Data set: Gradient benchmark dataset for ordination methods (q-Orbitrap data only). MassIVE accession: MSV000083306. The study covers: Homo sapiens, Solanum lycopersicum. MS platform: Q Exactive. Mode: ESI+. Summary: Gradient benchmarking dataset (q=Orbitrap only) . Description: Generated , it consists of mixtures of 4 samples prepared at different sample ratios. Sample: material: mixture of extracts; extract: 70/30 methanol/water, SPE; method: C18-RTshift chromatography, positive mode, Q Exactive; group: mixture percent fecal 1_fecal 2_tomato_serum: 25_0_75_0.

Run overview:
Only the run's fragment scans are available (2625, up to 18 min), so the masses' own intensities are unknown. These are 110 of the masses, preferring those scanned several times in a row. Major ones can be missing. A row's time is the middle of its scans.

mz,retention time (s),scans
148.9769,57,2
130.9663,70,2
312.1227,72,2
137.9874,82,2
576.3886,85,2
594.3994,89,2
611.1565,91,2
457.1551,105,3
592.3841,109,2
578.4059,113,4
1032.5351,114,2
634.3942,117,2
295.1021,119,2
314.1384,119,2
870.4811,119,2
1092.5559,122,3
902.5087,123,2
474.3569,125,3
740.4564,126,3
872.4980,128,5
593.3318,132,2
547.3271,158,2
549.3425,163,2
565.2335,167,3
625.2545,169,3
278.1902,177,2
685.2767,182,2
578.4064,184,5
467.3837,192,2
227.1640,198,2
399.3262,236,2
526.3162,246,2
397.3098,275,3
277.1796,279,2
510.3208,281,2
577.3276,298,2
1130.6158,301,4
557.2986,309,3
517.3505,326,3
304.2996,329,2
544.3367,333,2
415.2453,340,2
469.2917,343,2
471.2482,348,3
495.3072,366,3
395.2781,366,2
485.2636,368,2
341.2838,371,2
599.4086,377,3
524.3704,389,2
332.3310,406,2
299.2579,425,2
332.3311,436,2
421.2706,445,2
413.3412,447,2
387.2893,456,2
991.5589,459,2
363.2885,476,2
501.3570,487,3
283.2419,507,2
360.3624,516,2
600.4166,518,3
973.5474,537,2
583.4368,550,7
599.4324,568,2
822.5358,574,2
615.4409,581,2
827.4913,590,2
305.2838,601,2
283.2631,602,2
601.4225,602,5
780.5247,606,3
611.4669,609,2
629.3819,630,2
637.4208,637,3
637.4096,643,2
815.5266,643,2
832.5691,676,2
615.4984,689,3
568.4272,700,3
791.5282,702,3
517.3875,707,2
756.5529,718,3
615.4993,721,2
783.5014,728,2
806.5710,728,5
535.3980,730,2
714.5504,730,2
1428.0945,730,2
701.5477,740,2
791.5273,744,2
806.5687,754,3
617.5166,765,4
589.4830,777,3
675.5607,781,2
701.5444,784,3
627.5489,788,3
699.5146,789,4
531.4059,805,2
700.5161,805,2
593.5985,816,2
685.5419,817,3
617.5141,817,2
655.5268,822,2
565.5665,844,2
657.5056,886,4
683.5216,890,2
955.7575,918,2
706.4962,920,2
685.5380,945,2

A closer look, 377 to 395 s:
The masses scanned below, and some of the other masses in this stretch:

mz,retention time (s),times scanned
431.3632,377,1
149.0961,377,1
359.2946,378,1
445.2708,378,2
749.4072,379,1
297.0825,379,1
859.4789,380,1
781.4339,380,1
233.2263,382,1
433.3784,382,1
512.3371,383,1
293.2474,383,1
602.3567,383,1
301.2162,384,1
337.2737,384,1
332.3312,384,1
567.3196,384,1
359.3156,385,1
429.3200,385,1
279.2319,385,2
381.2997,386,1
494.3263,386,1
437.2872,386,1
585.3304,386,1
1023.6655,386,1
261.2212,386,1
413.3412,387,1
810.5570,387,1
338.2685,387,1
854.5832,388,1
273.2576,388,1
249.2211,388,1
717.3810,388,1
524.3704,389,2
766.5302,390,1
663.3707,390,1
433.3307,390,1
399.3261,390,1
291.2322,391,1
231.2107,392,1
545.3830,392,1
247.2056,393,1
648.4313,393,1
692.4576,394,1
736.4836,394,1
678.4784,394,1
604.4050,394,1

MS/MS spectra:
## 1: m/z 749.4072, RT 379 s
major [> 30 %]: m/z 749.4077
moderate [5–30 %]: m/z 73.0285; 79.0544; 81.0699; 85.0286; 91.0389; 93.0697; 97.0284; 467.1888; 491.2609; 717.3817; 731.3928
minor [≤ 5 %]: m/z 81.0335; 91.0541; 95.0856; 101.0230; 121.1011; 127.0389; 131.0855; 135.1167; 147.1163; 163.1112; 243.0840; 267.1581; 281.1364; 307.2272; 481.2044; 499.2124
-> Ion formula probably C38H62NaO13+. (p = 0.53).
Peaks: 73.0285: C3H5O2+; 79.0544: C6H7+; 81.0335: C5H5O+; 81.0699: C6H9+; 85.0286: C4H5O2+; 91.0389: C3H7O3+; 91.0541: C7H7+; 93.0697: C7H9+; 95.0856: C7H11+; 97.0284: C5H5O2+; 101.0230: C4H5O3+; 127.0389: C6H7O3+; 131.0855: C10H11+; 163.1112: C11H15O+; 243.0840: C9H16NaO6+; 267.1581: C15H23O4+; 281.1364: C13H22NaO5+; 307.2272: C19H31O3+; 467.1888: C21H32NaO10+; 481.2044: C22H34NaO10+; 491.2609: C25H40NaO8+; 717.3817: C37H58NaO12+; 749.4077: C38H62NaO13+ precursor

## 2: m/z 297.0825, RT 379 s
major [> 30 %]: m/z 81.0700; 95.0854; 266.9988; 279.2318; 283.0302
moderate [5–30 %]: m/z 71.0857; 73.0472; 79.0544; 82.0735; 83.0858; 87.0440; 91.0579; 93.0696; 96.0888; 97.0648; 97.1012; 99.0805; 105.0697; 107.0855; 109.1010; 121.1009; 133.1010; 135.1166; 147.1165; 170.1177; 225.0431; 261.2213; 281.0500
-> By mass alone: 105.0697 C8H9+, 97.0648 C6H9O+, 95.0854 C7H11+, 93.0696 C7H9+, 87.0440 C4H7O2+, 83.0858 C6H11+, 81.0700 C6H9+, 79.0544 C6H7+, 71.0857 C5H11+.

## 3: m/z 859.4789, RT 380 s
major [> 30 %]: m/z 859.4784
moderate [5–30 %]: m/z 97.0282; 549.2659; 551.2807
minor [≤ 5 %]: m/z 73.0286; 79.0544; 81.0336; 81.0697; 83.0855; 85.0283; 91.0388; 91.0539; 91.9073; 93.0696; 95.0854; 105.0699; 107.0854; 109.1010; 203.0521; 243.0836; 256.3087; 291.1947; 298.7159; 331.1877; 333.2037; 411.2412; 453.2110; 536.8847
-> By mass alone: 109.1010 C8H13+, 107.0854 C8H11+, 105.0699 C8H9+, 97.0282 C5H5O2+, 95.0854 C7H11+, 93.0696 C7H9+, 91.0539 C7H7+, 91.0388 C3H7O3+, 85.0283 C4H5O2+, 83.0855 C6H11+, 81.0697 C6H9+, 81.0336 C5H5O+, 79.0544 C6H7+, 73.0286 C3H5O2+.

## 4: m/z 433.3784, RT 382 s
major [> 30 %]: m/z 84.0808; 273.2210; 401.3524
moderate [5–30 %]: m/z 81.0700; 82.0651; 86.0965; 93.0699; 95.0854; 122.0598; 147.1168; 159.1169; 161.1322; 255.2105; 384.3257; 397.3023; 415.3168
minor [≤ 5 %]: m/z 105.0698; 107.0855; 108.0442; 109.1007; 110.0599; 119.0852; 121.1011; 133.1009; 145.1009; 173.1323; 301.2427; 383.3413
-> Neutral losses: CH4O to 401.3524. Ranked ion formulas (unconfirmed): C27H49N2O2+, score 0.60. Top candidate: [M+H]+ of C27H48N2O2. Under C27H49N2O2+: peaks explained: 401.3524 C26H45N2O+, 384.3257 C26H42NO+, 273.2210 C19H29O+, 173.1323 C13H17+, 161.1322 C12H17+, 159.1169 C12H15+, 145.1009 C11H13+, 122.0598 C7H8NO+, 119.0852 C9H11+, 110.0599 C6H8NO+, 107.0855 C8H11+, 95.0854 C7H11+, 93.0699 C7H9+, 86.0965 C5H12N+, 84.0808 C5H10N+, 82.0651 C5H8N+, 81.0700 C6H9+.

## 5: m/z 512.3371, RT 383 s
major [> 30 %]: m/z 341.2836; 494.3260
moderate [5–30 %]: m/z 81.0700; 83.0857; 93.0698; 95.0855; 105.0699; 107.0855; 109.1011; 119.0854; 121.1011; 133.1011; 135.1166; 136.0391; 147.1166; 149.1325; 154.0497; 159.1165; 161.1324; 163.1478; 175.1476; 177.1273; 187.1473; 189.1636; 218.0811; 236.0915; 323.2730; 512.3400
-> Composition C31H46NO5+; not identified further. (p = 1.00). Likely class: Steroids and steroid derivatives.
Peaks: 81.0700: C6H9+; 83.0857: C6H11+; 93.0698: C7H9+; 95.0855: C7H11+; 105.0699: C8H9+; 107.0855: C8H11+; 109.1011: C8H13+; 119.0854: C9H11+; 136.0391: C7H6NO2+; 149.1325: C11H17+; 154.0497: C7H8NO3+; 159.1165: C12H15+; 161.1324: C12H17+; 163.1478: C12H19+; 175.1476: C13H19+; 177.1273: C12H17O+; 187.1473: C14H19+; 189.1636: C14H21+; 218.0811: C12H12NO3+; 236.0915: C12H14NO4+; 323.2730: C24H35+; 341.2836: C24H37O+; 494.3260: C31H44NO4+; 512.3400: C31H46NO5+ precursor

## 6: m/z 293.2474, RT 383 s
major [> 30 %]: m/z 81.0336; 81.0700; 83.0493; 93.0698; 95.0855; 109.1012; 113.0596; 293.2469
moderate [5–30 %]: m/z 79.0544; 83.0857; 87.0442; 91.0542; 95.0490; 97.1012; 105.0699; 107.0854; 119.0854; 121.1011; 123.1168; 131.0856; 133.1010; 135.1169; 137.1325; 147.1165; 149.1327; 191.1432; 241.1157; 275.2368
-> Composition C19H33O2+; not identified further. (p = 1.00).
Structure candidates for C19H32O2 [M+H]+, most likely first: 8% 1-hydroxynonadeca-2,5,10-trien-4-one, CCCCCCCCC=CCCCC=CC(=O)C=CCO; 92% something else
Peaks: 79.0544: C6H7+; 81.0336: C5H5O+; 81.0700: C6H9+; 83.0493: C5H7O+; 83.0857: C6H11+; 87.0442: C4H7O2+; 91.0542: C7H7+; 93.0698: C7H9+; 95.0490: C6H7O+; 95.0855: C7H11+; 97.1012: C7H13+; 105.0699: C8H9+; 107.0854: C8H11+; 109.1012: C8H13+; 113.0596: C6H9O2+; 119.0854: C9H11+; 131.0856: C10H11+; 137.1325: C10H17+; 149.1327: C11H17+; 191.1432: C13H19O+; 275.2368: C19H31O+; 293.2469: C19H33O2+ precursor

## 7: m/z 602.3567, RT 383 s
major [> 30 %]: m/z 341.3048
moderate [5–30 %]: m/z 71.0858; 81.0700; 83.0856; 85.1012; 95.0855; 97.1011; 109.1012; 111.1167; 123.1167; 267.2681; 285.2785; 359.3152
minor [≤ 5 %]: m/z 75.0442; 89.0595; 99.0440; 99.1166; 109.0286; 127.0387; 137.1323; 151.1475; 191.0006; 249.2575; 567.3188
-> Likely the lipid SQMG 18:0 (C27H52O11S, [M+NH4]+). (p = 0.85).
Peaks: 71.0858: C5H11+; 81.0700: C6H9+; 83.0856: C6H11+; 85.1012: C6H13+; 95.0855: C7H11+; 97.1011: C7H13+; 109.1012: C8H13+; 111.1167: C8H15+; 267.2681: C18H35O+; 285.2785: C18H37O2+; 341.3048: C21H41O3+; 359.3152: C21H43O4+

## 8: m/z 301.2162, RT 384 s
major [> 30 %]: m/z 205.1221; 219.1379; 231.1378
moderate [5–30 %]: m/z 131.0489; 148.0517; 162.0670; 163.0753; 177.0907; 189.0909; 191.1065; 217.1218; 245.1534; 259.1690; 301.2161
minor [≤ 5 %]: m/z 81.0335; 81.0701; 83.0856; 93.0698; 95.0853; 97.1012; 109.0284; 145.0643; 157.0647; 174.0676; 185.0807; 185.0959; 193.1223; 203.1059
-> Composition C20H29O2+; not identified further. (p = 1.00).
Peaks: 95.0853: C7H11+; 97.1012: C7H13+; 131.0489: C9H7O+; 145.0643: C10H9O+; 148.0517: C9H8O2+•; 157.0647: C11H9O+; 163.0753: C10H11O2+; 177.0907: C11H13O2+; 189.0909: C12H13O2+; 191.1065: C12H15O2+; 193.1223: C12H17O2+; 203.1059: C13H15O2+; 205.1221: C13H17O2+; 217.1218: C14H17O2+; 219.1379: C14H19O2+; 231.1378: C15H19O2+; 245.1534: C16H21O2+; 259.1690: C17H23O2+; 301.2161: C20H29O2+ precursor

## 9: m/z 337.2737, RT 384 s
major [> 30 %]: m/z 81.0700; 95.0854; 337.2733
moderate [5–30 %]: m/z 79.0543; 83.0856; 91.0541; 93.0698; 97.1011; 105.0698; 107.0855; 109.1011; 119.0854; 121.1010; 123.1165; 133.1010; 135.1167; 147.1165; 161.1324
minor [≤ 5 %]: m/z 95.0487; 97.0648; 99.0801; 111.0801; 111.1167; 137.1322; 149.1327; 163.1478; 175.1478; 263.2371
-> C21H37O3+; most likely C21H38O4 as [M+H-H2O]+. No structure assigned. (p = 0.88).
Peaks: 79.0543: C6H7+; 81.0700: C6H9+; 83.0856: C6H11+; 91.0541: C7H7+; 93.0698: C7H9+; 95.0487: C6H7O+; 95.0854: C7H11+; 97.0648: C6H9O+; 97.1011: C7H13+; 105.0698: C8H9+; 107.0855: C8H11+; 109.1011: C8H13+; 111.0801: C7H11O+; 119.0854: C9H11+; 137.1322: C10H17+; 149.1327: C11H17+; 161.1324: C12H17+; 163.1478: C12H19+; 175.1478: C13H19+; 263.2371: C18H31O+; 337.2733: C21H37O3+ precursor

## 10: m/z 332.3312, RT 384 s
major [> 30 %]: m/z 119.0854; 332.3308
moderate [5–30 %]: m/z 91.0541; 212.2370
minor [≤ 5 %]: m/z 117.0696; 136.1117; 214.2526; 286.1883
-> Composition C23H42N+; not identified further. (p = 1.00). Likely class: Benzene and substituted derivatives.
Peaks: 91.0541: C7H7+; 119.0854: C9H11+; 212.2370: C14H30N+; 332.3308: C23H42N+ precursor

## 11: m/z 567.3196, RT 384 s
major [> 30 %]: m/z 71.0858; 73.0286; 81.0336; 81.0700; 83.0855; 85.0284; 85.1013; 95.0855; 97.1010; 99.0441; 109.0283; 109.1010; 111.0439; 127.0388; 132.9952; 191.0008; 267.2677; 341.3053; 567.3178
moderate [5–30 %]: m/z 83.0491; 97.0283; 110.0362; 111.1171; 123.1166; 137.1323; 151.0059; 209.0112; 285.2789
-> Tentatively the lipid SQMG 18:0 (C27H52O11S, [M+H-H2O]+). (p = 0.58).
Peaks: 71.0858: C5H11+; 73.0286: C3H5O2+; 81.0336: C5H5O+; 81.0700: C6H9+; 83.0491: C5H7O+; 83.0855: C6H11+; 85.0284: C4H5O2+; 85.1013: C6H13+; 95.0855: C7H11+; 97.0283: C5H5O2+; 97.1010: C7H13+; 99.0441: C5H7O2+; 109.0283: C6H5O2+; 109.1010: C8H13+; 110.0362: C6H6O2+•; 111.0439: C6H7O2+; 111.1171: C8H15+; 127.0388: C6H7O3+; 132.9952: C4H5O3S+; 137.1323: C10H17+; 151.0059: C4H7O4S+; 191.0008: C6H7O5S+; 209.0112: C6H9O6S+; 267.2677: C18H35O+; 285.2789: C18H37O2+; 341.3053: C21H41O3+; 567.3178: C27H51O10S+ precursor

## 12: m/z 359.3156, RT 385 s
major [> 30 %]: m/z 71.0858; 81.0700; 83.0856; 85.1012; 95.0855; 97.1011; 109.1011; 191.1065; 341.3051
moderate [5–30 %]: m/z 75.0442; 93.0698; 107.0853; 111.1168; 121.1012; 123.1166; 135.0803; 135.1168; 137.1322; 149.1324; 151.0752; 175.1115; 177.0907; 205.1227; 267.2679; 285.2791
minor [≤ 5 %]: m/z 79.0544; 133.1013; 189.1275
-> Tentative: MG 18:0 (C21H42O4, [M+H]+).
Peaks: 71.0858: C5H11+; 75.0442: C3H7O2+; 81.0700: C6H9+; 83.0856: C6H11+; 85.1012: C6H13+; 95.0855: C7H11+; 97.1011: C7H13+; 107.0853: C8H11+; 109.1011: C8H13+; 111.1168: C8H15+; 137.1322: C10H17+; 267.2679: C18H35O+; 285.2791: C18H37O2+; 341.3051: C21H41O3+

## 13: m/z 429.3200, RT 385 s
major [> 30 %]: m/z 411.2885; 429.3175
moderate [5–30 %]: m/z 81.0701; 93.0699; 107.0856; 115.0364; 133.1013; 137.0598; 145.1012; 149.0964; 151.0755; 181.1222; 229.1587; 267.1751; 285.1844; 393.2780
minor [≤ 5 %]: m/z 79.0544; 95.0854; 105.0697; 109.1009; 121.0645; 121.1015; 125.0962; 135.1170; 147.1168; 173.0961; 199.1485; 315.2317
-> Ion formula probably C22H46NaO6+. This scan alone may not settle the call. (p = 0.56).
Peaks: 79.0544: C6H7+; 81.0701: C6H9+; 93.0699: C7H9+; 95.0854: C7H11+; 105.0697: C8H9+; 107.0856: C8H11+; 109.1009: C8H13+; 115.0364: C3H8NaO3+; 121.0645: C8H9O+; 125.0962: C8H13O+; 137.0598: C8H9O2+; 145.1012: C11H13+; 149.0964: C10H13O+; 151.0755: C9H11O2+; 181.1222: C11H17O2+; 199.1485: C15H19+; 429.3175: C22H46NaO6+ precursor

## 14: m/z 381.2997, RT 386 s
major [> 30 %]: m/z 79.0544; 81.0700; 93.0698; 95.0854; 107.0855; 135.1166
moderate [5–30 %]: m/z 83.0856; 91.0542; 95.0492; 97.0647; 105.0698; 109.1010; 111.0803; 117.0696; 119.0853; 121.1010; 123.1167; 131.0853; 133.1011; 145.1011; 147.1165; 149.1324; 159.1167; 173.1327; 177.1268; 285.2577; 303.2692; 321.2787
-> C23H41O4+; most likely C23H40O4 as [M+H]+. No structure assigned. (p = 0.74).
Peaks: 79.0544: C6H7+; 81.0700: C6H9+; 83.0856: C6H11+; 91.0542: C7H7+; 93.0698: C7H9+; 95.0492: C6H7O+; 95.0854: C7H11+; 97.0647: C6H9O+; 105.0698: C8H9+; 107.0855: C8H11+; 109.1010: C8H13+; 111.0803: C7H11O+; 117.0696: C9H9+; 119.0853: C9H11+; 131.0853: C10H11+; 145.1011: C11H13+; 149.1324: C11H17+; 159.1167: C12H15+; 173.1327: C13H17+; 177.1268: C12H17O+; 285.2577: C21H33+; 321.2787: C21H37O2+

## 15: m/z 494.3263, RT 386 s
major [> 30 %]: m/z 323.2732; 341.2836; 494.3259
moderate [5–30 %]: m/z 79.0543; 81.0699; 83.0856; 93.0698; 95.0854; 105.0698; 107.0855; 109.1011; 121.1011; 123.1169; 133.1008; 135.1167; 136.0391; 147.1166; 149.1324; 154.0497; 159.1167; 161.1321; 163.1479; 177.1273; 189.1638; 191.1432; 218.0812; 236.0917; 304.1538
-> Ion formula probably C31H44NO4+. (p = 0.81).
Peaks: 79.0543: C6H7+; 81.0699: C6H9+; 83.0856: C6H11+; 93.0698: C7H9+; 95.0854: C7H11+; 105.0698: C8H9+; 107.0855: C8H11+; 109.1011: C8H13+; 136.0391: C7H6NO2+; 149.1324: C11H17+; 154.0497: C7H8NO3+; 159.1167: C12H15+; 161.1321: C12H17+; 163.1479: C12H19+; 177.1273: C12H17O+; 189.1638: C14H21+; 191.1432: C13H19O+; 218.0812: C12H12NO3+; 236.0917: C12H14NO4+; 304.1538: C17H22NO4+; 323.2732: C24H35+; 341.2836: C24H37O+; 494.3259: C31H44NO4+ precursor

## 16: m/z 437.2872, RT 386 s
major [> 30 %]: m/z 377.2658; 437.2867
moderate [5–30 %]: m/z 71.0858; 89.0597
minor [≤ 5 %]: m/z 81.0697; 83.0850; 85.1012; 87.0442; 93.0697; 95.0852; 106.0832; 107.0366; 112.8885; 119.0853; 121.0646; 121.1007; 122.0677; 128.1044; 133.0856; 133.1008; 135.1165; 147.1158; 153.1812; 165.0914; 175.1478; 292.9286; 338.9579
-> C23H42NaO6+; most likely C23H42O6 as [M+Na]+. No structure assigned. (p = 0.96).
Peaks: 71.0858: C5H11+; 81.0697: C6H9+; 85.1012: C6H13+; 93.0697: C7H9+; 95.0852: C7H11+; 121.0646: C8H9O+; 377.2658: C21H38NaO4+; 437.2867: C23H42NaO6+ precursor

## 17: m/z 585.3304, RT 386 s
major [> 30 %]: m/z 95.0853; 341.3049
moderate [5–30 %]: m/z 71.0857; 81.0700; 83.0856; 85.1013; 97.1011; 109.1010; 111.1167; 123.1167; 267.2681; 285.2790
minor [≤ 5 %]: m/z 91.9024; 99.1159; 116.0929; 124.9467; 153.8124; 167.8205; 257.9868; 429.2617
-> Elutes with scan 7, and together they fit one molecule, C27H52O11S, as [M+NH4]+ there and [M+H]+ here. Tentatively the lipid SQMG 18:0 (C27H52O11S, [M+H]+). (p = 0.58).
Peaks: 71.0857: C5H11+; 81.0700: C6H9+; 83.0856: C6H11+; 85.1013: C6H13+; 95.0853: C7H11+; 97.1011: C7H13+; 109.1010: C8H13+; 111.1167: C8H15+; 267.2681: C18H35O+; 285.2790: C18H37O2+; 341.3049: C21H41O3+

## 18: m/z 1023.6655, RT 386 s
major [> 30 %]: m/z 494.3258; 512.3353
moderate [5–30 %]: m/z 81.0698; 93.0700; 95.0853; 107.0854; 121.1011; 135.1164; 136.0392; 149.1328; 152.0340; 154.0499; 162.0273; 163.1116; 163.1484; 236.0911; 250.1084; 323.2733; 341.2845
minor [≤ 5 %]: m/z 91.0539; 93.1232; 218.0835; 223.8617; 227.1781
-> Composition C62H91N2O10+; not identified further. (p = 0.93). Likely class: Steroids and steroid derivatives.
Peaks: 81.0698: C6H9+; 93.0700: C7H9+; 95.0853: C7H11+; 107.0854: C8H11+; 136.0392: C7H6NO2+; 149.1328: C11H17+; 152.0340: C7H6NO3+; 154.0499: C7H8NO3+; 163.1116: C11H15O+; 163.1484: C12H19+; 236.0911: C12H14NO4+; 323.2733: C24H35+; 341.2845: C24H37O+; 494.3258: C31H44NO4+; 512.3353: C31H46NO5+

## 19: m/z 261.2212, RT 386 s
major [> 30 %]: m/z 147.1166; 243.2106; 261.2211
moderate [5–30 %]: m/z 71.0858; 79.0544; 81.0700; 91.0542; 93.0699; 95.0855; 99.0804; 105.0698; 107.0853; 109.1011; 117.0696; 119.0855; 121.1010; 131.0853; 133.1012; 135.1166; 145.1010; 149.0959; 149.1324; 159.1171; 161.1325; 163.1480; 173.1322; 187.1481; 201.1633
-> Tentatively the lipid FA 18:3 (C18H30O2, [M+H-H2O]+). (p = 0.54).
Peaks: 71.0858: C5H11+; 79.0544: C6H7+; 81.0700: C6H9+; 91.0542: C7H7+; 93.0699: C7H9+; 95.0855: C7H11+; 99.0804: C6H11O+; 105.0698: C8H9+; 107.0853: C8H11+; 109.1011: C8H13+; 117.0696: C9H9+; 119.0855: C9H11+; 131.0853: C10H11+; 145.1010: C11H13+; 149.0959: C10H13O+; 149.1324: C11H17+; 159.1171: C12H15+; 161.1325: C12H17+; 163.1480: C12H19+; 173.1322: C13H17+; 187.1481: C14H19+; 201.1633: C15H21+; 243.2106: C18H27+; 261.2211: C18H29O+ precursor

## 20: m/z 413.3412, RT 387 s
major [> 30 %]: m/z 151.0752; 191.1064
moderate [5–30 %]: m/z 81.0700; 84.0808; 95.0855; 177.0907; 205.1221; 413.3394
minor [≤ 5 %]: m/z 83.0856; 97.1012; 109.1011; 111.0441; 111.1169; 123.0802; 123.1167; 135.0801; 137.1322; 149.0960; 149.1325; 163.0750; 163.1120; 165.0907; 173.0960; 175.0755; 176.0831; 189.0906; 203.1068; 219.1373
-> Composition C28H45O2+; not identified further. (p = 0.99).
Peaks: 81.0700: C6H9+; 95.0855: C7H11+; 109.1011: C8H13+; 123.0802: C8H11O+; 151.0752: C9H11O2+; 165.0907: C10H13O2+; 177.0907: C11H13O2+; 191.1064: C12H15O2+; 205.1221: C13H17O2+; 413.3394: C28H45O2+ precursor

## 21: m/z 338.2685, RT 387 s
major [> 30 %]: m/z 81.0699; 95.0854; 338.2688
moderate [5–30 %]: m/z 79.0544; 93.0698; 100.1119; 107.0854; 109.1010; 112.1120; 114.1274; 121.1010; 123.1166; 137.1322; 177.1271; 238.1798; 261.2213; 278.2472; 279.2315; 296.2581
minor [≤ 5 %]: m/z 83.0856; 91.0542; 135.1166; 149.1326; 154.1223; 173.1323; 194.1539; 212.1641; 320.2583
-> Composition C20H36NO3+; not identified further. (p = 1.00).
Peaks: 79.0544: C6H7+; 81.0699: C6H9+; 83.0856: C6H11+; 91.0542: C7H7+; 93.0698: C7H9+; 95.0854: C7H11+; 100.1119: C6H14N+; 107.0854: C8H11+; 109.1010: C8H13+; 112.1120: C7H14N+; 114.1274: C7H16N+; 137.1322: C10H17+; 149.1326: C11H17+; 154.1223: C9H16NO+; 173.1323: C13H17+; 177.1271: C12H17O+; 194.1539: C12H20NO+; 212.1641: C12H22NO2+; 238.1798: C14H24NO2+; 261.2213: C18H29O+; 278.2472: C18H32NO+; 279.2315: C18H31O2+; 296.2581: C18H34NO2+; 320.2583: C20H34NO2+; 338.2688: C20H36NO3+ precursor

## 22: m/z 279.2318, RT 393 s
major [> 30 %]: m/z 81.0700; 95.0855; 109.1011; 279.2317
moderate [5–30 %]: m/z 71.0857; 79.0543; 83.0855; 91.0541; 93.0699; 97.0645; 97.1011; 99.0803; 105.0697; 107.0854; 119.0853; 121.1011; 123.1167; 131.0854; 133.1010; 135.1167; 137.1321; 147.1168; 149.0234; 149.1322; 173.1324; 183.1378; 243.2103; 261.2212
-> Composition C18H31O2+; not identified further. (p = 1.00). Likely class: Fatty Acyls.
Peaks: 71.0857: C5H11+; 79.0543: C6H7+; 81.0700: C6H9+; 83.0855: C6H11+; 91.0541: C7H7+; 93.0699: C7H9+; 95.0855: C7H11+; 97.0645: C6H9O+; 97.1011: C7H13+; 99.0803: C6H11O+; 105.0697: C8H9+; 107.0854: C8H11+; 109.1011: C8H13+; 119.0853: C9H11+; 131.0854: C10H11+; 137.1321: C10H17+; 149.1322: C11H17+; 183.1378: C11H19O2+; 243.2103: C18H27+; 261.2212: C18H29O+; 279.2317: C18H31O2+ precursor

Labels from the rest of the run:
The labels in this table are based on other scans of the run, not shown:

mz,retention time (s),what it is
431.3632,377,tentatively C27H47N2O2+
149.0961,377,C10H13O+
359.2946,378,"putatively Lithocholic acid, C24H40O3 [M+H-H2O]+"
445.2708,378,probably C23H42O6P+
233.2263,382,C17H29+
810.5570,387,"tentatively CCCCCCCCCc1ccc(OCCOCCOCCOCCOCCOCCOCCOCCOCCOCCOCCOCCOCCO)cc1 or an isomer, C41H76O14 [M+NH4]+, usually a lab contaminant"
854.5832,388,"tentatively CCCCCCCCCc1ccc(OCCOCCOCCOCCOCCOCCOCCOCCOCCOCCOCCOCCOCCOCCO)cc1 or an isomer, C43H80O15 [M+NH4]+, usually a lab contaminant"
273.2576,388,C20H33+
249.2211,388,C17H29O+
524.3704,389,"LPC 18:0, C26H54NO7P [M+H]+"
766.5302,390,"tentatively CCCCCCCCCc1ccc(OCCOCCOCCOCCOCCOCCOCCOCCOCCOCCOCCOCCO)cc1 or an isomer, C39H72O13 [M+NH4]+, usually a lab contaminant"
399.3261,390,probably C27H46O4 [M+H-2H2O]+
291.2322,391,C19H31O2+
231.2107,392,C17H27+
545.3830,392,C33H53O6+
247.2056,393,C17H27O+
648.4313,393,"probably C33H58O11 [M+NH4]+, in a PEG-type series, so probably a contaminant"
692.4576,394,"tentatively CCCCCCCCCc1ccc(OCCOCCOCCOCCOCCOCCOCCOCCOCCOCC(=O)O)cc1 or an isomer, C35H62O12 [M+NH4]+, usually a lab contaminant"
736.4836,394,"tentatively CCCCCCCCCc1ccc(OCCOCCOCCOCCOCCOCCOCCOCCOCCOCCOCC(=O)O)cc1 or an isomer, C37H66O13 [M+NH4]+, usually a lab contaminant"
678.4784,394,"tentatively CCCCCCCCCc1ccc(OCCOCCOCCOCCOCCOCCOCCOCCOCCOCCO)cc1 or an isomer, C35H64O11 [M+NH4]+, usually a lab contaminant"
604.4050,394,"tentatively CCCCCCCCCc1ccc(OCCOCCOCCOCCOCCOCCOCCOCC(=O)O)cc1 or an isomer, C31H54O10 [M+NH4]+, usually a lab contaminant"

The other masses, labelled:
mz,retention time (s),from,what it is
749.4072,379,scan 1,tentatively C38H62NaO13+
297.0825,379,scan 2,unassigned
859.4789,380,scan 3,unassigned
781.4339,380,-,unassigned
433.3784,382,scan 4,unassigned
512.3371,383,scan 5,C31H46NO5+
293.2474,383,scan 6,C19H33O2+
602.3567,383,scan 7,"likely SQMG 18:0, C27H52O11S [M+NH4]+"
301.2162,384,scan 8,C20H29O2+
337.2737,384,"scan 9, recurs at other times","probably C21H38O4 [M+H-H2O]+ (perhaps background, or a peak's tail)"
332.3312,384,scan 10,C23H42N+
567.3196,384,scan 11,"tentatively SQMG 18:0, C27H52O11S [M+H-H2O]+"
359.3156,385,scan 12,"tentatively MG 18:0 or an isomer, C21H42O4 [M+H]+"
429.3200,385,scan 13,tentatively C22H46NaO6+
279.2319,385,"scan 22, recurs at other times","C18H31O2+ (perhaps background, or a peak's tail)"
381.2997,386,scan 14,probably C23H40O4 [M+H]+
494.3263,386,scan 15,tentatively C31H44NO4+
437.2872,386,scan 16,probably C23H42O6 [M+Na]+
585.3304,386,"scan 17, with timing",probably [M+H]+ of the molecule that gives 602.3567 (likely SQMG 18:0)
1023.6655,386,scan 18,C62H91N2O10+
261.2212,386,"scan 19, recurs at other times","tentatively FA 18:3, C18H30O2 [M+H-H2O]+ (perhaps background, or a peak's tail)"
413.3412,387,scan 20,C28H45O2+
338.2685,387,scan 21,C20H36NO3+
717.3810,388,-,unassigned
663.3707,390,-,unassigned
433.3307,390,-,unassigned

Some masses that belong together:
- At 383 s, 2 masses probably come from one molecule, likely SQMG 18:0 (C27H52O11S): 602.3567 [M+NH4]+ and 585.3304 [M+H]+.